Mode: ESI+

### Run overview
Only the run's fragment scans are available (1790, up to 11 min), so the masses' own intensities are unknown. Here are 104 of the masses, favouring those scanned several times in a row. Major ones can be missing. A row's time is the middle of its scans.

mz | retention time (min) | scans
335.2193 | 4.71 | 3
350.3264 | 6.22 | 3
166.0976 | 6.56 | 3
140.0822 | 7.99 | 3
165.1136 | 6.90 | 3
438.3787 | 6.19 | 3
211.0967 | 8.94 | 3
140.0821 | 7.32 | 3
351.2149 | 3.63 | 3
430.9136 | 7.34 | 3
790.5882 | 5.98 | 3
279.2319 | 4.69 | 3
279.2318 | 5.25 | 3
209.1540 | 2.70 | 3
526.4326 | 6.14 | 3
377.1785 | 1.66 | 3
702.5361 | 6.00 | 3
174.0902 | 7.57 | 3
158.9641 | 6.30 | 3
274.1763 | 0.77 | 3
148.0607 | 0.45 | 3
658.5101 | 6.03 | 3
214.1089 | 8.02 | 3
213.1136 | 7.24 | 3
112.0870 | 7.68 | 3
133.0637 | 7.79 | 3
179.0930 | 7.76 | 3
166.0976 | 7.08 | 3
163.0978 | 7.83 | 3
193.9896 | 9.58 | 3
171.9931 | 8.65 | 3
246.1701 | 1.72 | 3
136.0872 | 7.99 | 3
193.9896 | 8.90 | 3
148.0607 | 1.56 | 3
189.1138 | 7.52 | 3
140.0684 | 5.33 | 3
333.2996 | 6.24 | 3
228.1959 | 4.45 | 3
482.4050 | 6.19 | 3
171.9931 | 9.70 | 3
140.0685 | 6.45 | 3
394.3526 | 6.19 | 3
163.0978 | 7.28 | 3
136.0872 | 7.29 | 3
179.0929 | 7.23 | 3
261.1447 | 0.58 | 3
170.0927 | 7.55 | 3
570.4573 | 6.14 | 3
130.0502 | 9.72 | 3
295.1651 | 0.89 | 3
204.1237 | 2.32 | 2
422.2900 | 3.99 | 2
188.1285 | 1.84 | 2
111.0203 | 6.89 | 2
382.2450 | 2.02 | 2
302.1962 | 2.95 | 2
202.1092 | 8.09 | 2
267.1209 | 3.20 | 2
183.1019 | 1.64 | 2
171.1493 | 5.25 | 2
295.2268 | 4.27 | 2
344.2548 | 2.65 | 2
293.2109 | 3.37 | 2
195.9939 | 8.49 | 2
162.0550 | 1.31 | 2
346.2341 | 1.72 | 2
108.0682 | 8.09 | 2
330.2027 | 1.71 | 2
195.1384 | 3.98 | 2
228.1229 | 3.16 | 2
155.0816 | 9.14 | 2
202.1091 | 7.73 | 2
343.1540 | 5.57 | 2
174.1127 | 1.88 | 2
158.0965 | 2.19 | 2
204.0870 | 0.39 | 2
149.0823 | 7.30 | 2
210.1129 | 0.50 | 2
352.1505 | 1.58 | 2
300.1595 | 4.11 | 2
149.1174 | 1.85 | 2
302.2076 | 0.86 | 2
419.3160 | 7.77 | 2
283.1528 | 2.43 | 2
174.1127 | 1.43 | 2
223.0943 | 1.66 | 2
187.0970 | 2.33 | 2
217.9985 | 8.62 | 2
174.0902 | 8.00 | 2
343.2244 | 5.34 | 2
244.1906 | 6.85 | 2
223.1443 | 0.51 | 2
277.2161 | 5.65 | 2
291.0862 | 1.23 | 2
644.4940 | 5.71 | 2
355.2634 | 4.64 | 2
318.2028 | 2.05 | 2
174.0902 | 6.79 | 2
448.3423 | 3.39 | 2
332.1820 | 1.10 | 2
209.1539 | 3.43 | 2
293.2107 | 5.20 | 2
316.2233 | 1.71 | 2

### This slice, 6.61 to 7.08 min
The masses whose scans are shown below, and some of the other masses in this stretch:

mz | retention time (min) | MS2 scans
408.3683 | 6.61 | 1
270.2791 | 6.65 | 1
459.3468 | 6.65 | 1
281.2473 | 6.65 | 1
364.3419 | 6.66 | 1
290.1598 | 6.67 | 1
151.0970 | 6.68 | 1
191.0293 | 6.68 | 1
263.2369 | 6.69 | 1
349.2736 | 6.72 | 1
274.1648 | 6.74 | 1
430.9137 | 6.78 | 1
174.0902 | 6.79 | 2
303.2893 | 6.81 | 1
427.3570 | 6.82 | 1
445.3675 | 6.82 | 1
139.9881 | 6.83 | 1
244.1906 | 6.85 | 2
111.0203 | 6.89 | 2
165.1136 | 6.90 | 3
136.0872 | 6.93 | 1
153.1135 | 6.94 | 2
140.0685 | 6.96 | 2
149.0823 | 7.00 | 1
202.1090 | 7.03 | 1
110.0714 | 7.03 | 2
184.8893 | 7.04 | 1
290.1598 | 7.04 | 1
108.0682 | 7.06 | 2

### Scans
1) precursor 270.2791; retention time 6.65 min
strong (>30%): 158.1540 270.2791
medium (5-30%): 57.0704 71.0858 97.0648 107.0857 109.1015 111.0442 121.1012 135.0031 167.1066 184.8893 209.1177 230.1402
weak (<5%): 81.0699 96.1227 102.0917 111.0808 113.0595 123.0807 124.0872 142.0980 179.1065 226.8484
Composition C17H36NO+; not identified further.
Peak assignments: 270.2791: C17H36NO+ (precursor); 158.1540: C9H20NO+; 121.1012: C9H13+; 111.0808: C7H11O+; 109.1015: C8H13+; 107.0857: C8H11+; 102.0917: C5H12NO+; 97.0648: C6H9O+; 81.0699: C6H9+; 71.0858: C5H11+; 57.0704: C4H9+
Ranked candidates for C17H35NO [M+H]+: Capsi-amide, CC(=O)NCCCCCCCCCCCCC(C)C 0.13; N-octylnonanamide, CCCCCCCCNC(=O)CCCCCCCC 0.04; N-Methyl hexadecanamide, CCCCCCCCCCCCCCCC(=O)NC 0.03; 7-methyl-N-octyloctanamide, CCCCCCCCNC(=O)CCCCCC(C)C 0.03; none of these 0.77

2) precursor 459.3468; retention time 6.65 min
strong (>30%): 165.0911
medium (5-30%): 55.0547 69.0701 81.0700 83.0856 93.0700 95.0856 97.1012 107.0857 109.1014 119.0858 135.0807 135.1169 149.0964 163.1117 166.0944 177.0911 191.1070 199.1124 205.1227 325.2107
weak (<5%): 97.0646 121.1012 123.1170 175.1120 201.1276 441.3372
Composition C29H47O4+; not identified further.
Peak assignments: 441.3372: C29H45O3+ loss of H2O; 205.1227: C13H17O2+; 201.1276: C14H17O+; 199.1124: C14H15O+; 191.1070: C12H15O2+; 177.0911: C11H13O2+; 175.1120: C12H15O+; 165.0911: C10H13O2+; 163.1117: C11H15O+; 149.0964: C10H13O+; 135.1169: C10H15+; 135.0807: C9H11O+; 123.1170: C9H15+; 121.1012: C9H13+; 119.0858: C9H11+; 109.1014: C8H13+; 107.0857: C8H11+; 97.1012: C7H13+; 97.0646: C6H9O+; 95.0856: C7H11+; 93.0700: C7H9+; 83.0856: C6H11+; 81.0700: C6H9+; 69.0701: C5H9+; 55.0547: C4H7+

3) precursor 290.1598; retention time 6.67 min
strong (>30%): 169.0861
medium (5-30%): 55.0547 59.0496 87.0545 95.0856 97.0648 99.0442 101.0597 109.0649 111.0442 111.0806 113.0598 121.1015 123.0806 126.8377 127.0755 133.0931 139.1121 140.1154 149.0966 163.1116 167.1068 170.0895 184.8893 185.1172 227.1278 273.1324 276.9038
Composition C13H24NO6+; not identified further.
Peak assignments: 227.1278: C12H19O4+ loss of CH5NO2; 185.1172: C10H17O3+; 169.0861: C9H13O3+; 167.1068: C10H15O2+; 163.1116: C11H15O+; 149.0966: C10H13O+; 139.1121: C9H15O+; 127.0755: C7H11O2+; 123.0806: C8H11O+; 121.1015: C9H13+; 113.0598: C6H9O2+; 111.0806: C7H11O+; 111.0442: C6H7O2+; 109.0649: C7H9O+; 101.0597: C5H9O2+; 99.0442: C5H7O2+; 97.0648: C6H9O+; 95.0856: C7H11+; 59.0496: C3H7O+; 55.0547: C4H7+

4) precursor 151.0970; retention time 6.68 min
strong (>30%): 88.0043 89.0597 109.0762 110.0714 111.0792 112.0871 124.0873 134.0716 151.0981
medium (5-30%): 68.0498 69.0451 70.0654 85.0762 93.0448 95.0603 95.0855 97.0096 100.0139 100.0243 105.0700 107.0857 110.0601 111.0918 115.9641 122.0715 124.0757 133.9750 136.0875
Composition C7H11N4+; not identified further.
Peak assignments: 151.0981: C7H11N4+ (precursor); 134.0716: C7H8N3+ loss of NH3; 124.0873: C6H10N3+ loss of HCN; 122.0715: C6H8N3+ loss of CH3N; 112.0871: C5H10N3+ loss of C2HN; 111.0918: C6H11N2+ loss of CN2; 110.0714: C5H8N3+ loss of C2H3N; 109.0762: C6H9N2+ loss of CH2N2; 95.0603: C5H7N2+ loss of C2H4N2; 93.0448: C5H5N2+ loss of C2H6N2; 85.0762: C4H9N2+ loss of C3H2N2; 70.0654: C4H8N+ loss of C3H3N3; 69.0451: C3H5N2+ loss of C4H6N2; 68.0498: C4H6N+ loss of C3H5N3

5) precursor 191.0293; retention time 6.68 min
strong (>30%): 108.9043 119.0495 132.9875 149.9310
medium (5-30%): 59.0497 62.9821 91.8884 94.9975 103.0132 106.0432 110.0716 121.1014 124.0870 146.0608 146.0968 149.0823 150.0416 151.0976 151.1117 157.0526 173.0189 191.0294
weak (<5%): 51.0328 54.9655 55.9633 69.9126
Reads as inorganic or metal-containing ion.

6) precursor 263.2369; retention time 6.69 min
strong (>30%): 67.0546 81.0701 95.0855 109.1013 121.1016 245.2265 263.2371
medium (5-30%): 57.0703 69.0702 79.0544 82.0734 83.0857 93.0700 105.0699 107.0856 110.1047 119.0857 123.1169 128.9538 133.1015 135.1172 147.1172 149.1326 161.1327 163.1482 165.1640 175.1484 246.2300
Composition C18H31O+; not identified further.
Peak assignments: 263.2371: C18H31O+ (precursor); 245.2265: C18H29+ loss of H2O; 175.1484: C13H19+ loss of C5H12O; 165.1640: C12H21+ loss of C6H10O; 163.1482: C12H19+; 161.1327: C12H17+; 149.1326: C11H17+; 147.1172: C11H15+; 135.1172: C10H15+; 133.1015: C10H13+; 123.1169: C9H15+; 121.1016: C9H13+; 119.0857: C9H11+; 109.1013: C8H13+; 107.0856: C8H11+; 105.0699: C8H9+; 95.0855: C7H11+; 93.0700: C7H9+; 83.0857: C6H11+; 81.0701: C6H9+; 79.0544: C6H7+; 69.0702: C5H9+; 67.0546: C5H7+; 57.0703: C4H9+

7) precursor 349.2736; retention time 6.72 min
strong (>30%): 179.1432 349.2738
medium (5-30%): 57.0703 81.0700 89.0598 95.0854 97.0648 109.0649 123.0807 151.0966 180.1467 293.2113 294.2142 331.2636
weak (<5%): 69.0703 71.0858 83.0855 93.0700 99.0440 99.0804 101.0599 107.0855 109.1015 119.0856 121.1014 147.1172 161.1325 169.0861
Composition C22H37O3+; not identified further.
Peak assignments: 349.2738: C22H37O3+ (precursor); 331.2636: C22H35O2+ loss of H2O; 293.2113: C18H29O3+ loss of C4H8; 179.1432: C12H19O+; 169.0861: C9H13O3+; 161.1325: C12H17+; 147.1172: C11H15+; 123.0807: C8H11O+; 121.1014: C9H13+; 119.0856: C9H11+; 109.1015: C8H13+; 109.0649: C7H9O+; 107.0855: C8H11+; 101.0599: C5H9O2+; 99.0804: C6H11O+; 99.0440: C5H7O2+; 97.0648: C6H9O+; 95.0854: C7H11+; 93.0700: C7H9+; 83.0855: C6H11+; 81.0700: C6H9+; 71.0858: C5H11+; 69.0703: C5H9+; 57.0703: C4H9+

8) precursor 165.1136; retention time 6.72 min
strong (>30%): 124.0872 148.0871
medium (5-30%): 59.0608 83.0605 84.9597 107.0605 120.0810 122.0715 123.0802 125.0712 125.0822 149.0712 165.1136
Composition C8H13N4+; not identified further.
Peak assignments: 165.1136: C8H13N4+ (precursor); 148.0871: C8H10N3+ loss of NH3; 125.0822: C5H9N4+ loss of C3H4; 124.0872: C6H10N3+ loss of C2H3N; 122.0715: C6H8N3+ loss of C2H5N; 107.0605: C6H7N2+ loss of C2H6N2; 83.0605: C4H7N2+ loss of C4H6N2; 59.0608: C2H7N2+

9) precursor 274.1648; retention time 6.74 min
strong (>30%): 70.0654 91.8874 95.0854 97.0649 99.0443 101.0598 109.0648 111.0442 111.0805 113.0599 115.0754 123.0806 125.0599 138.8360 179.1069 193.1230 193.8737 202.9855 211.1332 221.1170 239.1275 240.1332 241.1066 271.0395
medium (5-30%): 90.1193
Composition C13H24NO5+; not identified further.
Peak assignments: 239.1275: C13H19O4+ loss of H2O + NH3; 221.1170: C13H17O3+ loss of 2 H2O + NH3; 211.1332: C12H19O3+ loss of CH5NO2; 193.1230: C12H17O2+; 179.1069: C11H15O2+; 125.0599: C7H9O2+; 123.0806: C8H11O+; 115.0754: C6H11O2+; 113.0599: C6H9O2+; 111.0805: C7H11O+; 111.0442: C6H7O2+; 109.0648: C7H9O+; 101.0598: C5H9O2+; 99.0443: C5H7O2+; 97.0649: C6H9O+; 95.0854: C7H11+

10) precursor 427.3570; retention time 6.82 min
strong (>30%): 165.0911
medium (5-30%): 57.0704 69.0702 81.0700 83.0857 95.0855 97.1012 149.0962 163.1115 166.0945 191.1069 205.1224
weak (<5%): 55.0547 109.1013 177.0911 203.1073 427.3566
Composition C29H47O2+; not identified further.
Peak assignments: 427.3566: C29H47O2+ (precursor); 205.1224: C13H17O2+; 203.1073: C13H15O2+; 191.1069: C12H15O2+; 177.0911: C11H13O2+; 165.0911: C10H13O2+; 163.1115: C11H15O+; 149.0962: C10H13O+; 109.1013: C8H13+; 97.1012: C7H13+; 95.0855: C7H11+; 83.0857: C6H11+; 81.0700: C6H9+; 69.0702: C5H9+; 57.0704: C4H9+; 55.0547: C4H7+

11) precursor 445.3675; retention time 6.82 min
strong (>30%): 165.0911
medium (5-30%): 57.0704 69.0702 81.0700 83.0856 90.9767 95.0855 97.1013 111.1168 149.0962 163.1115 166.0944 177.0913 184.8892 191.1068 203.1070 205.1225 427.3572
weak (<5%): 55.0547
Composition C29H49O3+; not identified further.
Peak assignments: 427.3572: C29H47O2+ loss of H2O; 205.1225: C13H17O2+; 203.1070: C13H15O2+; 191.1068: C12H15O2+; 177.0913: C11H13O2+; 165.0911: C10H13O2+; 163.1115: C11H15O+; 149.0962: C10H13O+; 111.1168: C8H15+; 97.1013: C7H13+; 95.0855: C7H11+; 83.0856: C6H11+; 81.0700: C6H9+; 69.0702: C5H9+; 57.0704: C4H9+; 55.0547: C4H7+

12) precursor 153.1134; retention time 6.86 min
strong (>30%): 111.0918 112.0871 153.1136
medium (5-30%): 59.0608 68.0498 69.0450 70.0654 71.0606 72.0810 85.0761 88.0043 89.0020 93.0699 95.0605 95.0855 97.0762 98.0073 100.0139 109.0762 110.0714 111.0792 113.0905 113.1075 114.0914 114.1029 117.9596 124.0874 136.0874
Composition C7H13N4+; not identified further.
Peak assignments: 153.1136: C7H13N4+ (precursor); 136.0874: C7H10N3+ loss of NH3; 124.0874: C6H10N3+ loss of CH3N; 114.1029: C5H12N3+ loss of C2HN; 113.1075: C6H13N2+ loss of CN2; 112.0871: C5H10N3+ loss of C2H3N; 111.0918: C6H11N2+ loss of CH2N2; 110.0714: C5H8N3+ loss of C2H5N; 109.0762: C6H9N2+ loss of CH4N2; 97.0762: C5H9N2+ loss of C2H4N2; 95.0605: C5H7N2+ loss of C2H6N2; 85.0761: C4H9N2+ loss of C3H4N2; 72.0810: C4H10N+ loss of C3H3N3; 71.0606: C3H7N2+ loss of C4H6N2; 70.0654: C4H8N+ loss of C3H5N3; 69.0450: C3H5N2+ loss of C4H8N2; 68.0498: C4H6N+ loss of C3H7N3; 59.0608: C2H7N2+ loss of C5H6N2

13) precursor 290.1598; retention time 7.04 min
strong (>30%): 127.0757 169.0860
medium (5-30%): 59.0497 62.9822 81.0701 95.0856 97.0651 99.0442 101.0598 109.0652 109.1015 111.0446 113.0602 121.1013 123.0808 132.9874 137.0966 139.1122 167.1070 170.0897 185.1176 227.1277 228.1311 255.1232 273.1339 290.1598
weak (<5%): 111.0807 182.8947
Composition C13H24NO6+; not identified further.
Peak assignments: 290.1598: C13H24NO6+ (precursor); 273.1339: C13H21O6+ loss of NH3; 255.1232: C13H19O5+ loss of H2O + NH3; 227.1277: C12H19O4+ loss of CH5NO2; 185.1176: C10H17O3+; 169.0860: C9H13O3+; 167.1070: C10H15O2+; 139.1122: C9H15O+; 137.0966: C9H13O+; 127.0757: C7H11O2+; 123.0808: C8H11O+; 121.1013: C9H13+; 113.0602: C6H9O2+; 111.0807: C7H11O+; 111.0446: C6H7O2+; 109.1015: C8H13+; 109.0652: C7H9O+; 101.0598: C5H9O2+; 99.0442: C5H7O2+; 97.0651: C6H9O+; 95.0856: C7H11+; 81.0701: C6H9+; 59.0497: C3H7O+

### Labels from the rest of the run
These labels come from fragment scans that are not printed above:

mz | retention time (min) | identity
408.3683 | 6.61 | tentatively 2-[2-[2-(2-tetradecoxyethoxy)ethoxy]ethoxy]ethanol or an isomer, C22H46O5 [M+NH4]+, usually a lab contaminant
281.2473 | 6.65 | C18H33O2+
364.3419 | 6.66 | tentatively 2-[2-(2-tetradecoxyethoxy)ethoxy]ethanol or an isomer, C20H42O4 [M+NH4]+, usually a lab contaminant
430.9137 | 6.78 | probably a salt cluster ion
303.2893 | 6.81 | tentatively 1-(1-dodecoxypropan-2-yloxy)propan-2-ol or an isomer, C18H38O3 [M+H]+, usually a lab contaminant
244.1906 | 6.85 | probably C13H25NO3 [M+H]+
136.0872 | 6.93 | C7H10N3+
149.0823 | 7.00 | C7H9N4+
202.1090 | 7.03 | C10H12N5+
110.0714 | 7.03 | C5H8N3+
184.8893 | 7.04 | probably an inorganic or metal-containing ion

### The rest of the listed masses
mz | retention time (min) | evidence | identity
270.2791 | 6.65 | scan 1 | C17H36NO+
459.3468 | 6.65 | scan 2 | C29H47O4+
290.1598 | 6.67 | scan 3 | C13H24NO6+
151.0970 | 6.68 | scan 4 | C7H11N4+
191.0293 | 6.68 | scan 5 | probably an inorganic or metal-containing ion
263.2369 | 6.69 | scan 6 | C18H31O+
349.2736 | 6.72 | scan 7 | C22H37O3+
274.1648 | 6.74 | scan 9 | C13H24NO5+
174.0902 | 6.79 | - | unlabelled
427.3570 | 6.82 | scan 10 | C29H47O2+
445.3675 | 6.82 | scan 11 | C29H49O3+
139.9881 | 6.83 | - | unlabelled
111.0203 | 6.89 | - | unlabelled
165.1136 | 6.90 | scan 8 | C8H13N4+
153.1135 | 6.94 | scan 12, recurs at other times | C7H13N4+ (perhaps background, or a peak's tail)
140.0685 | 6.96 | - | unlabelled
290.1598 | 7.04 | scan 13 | C13H24NO6+
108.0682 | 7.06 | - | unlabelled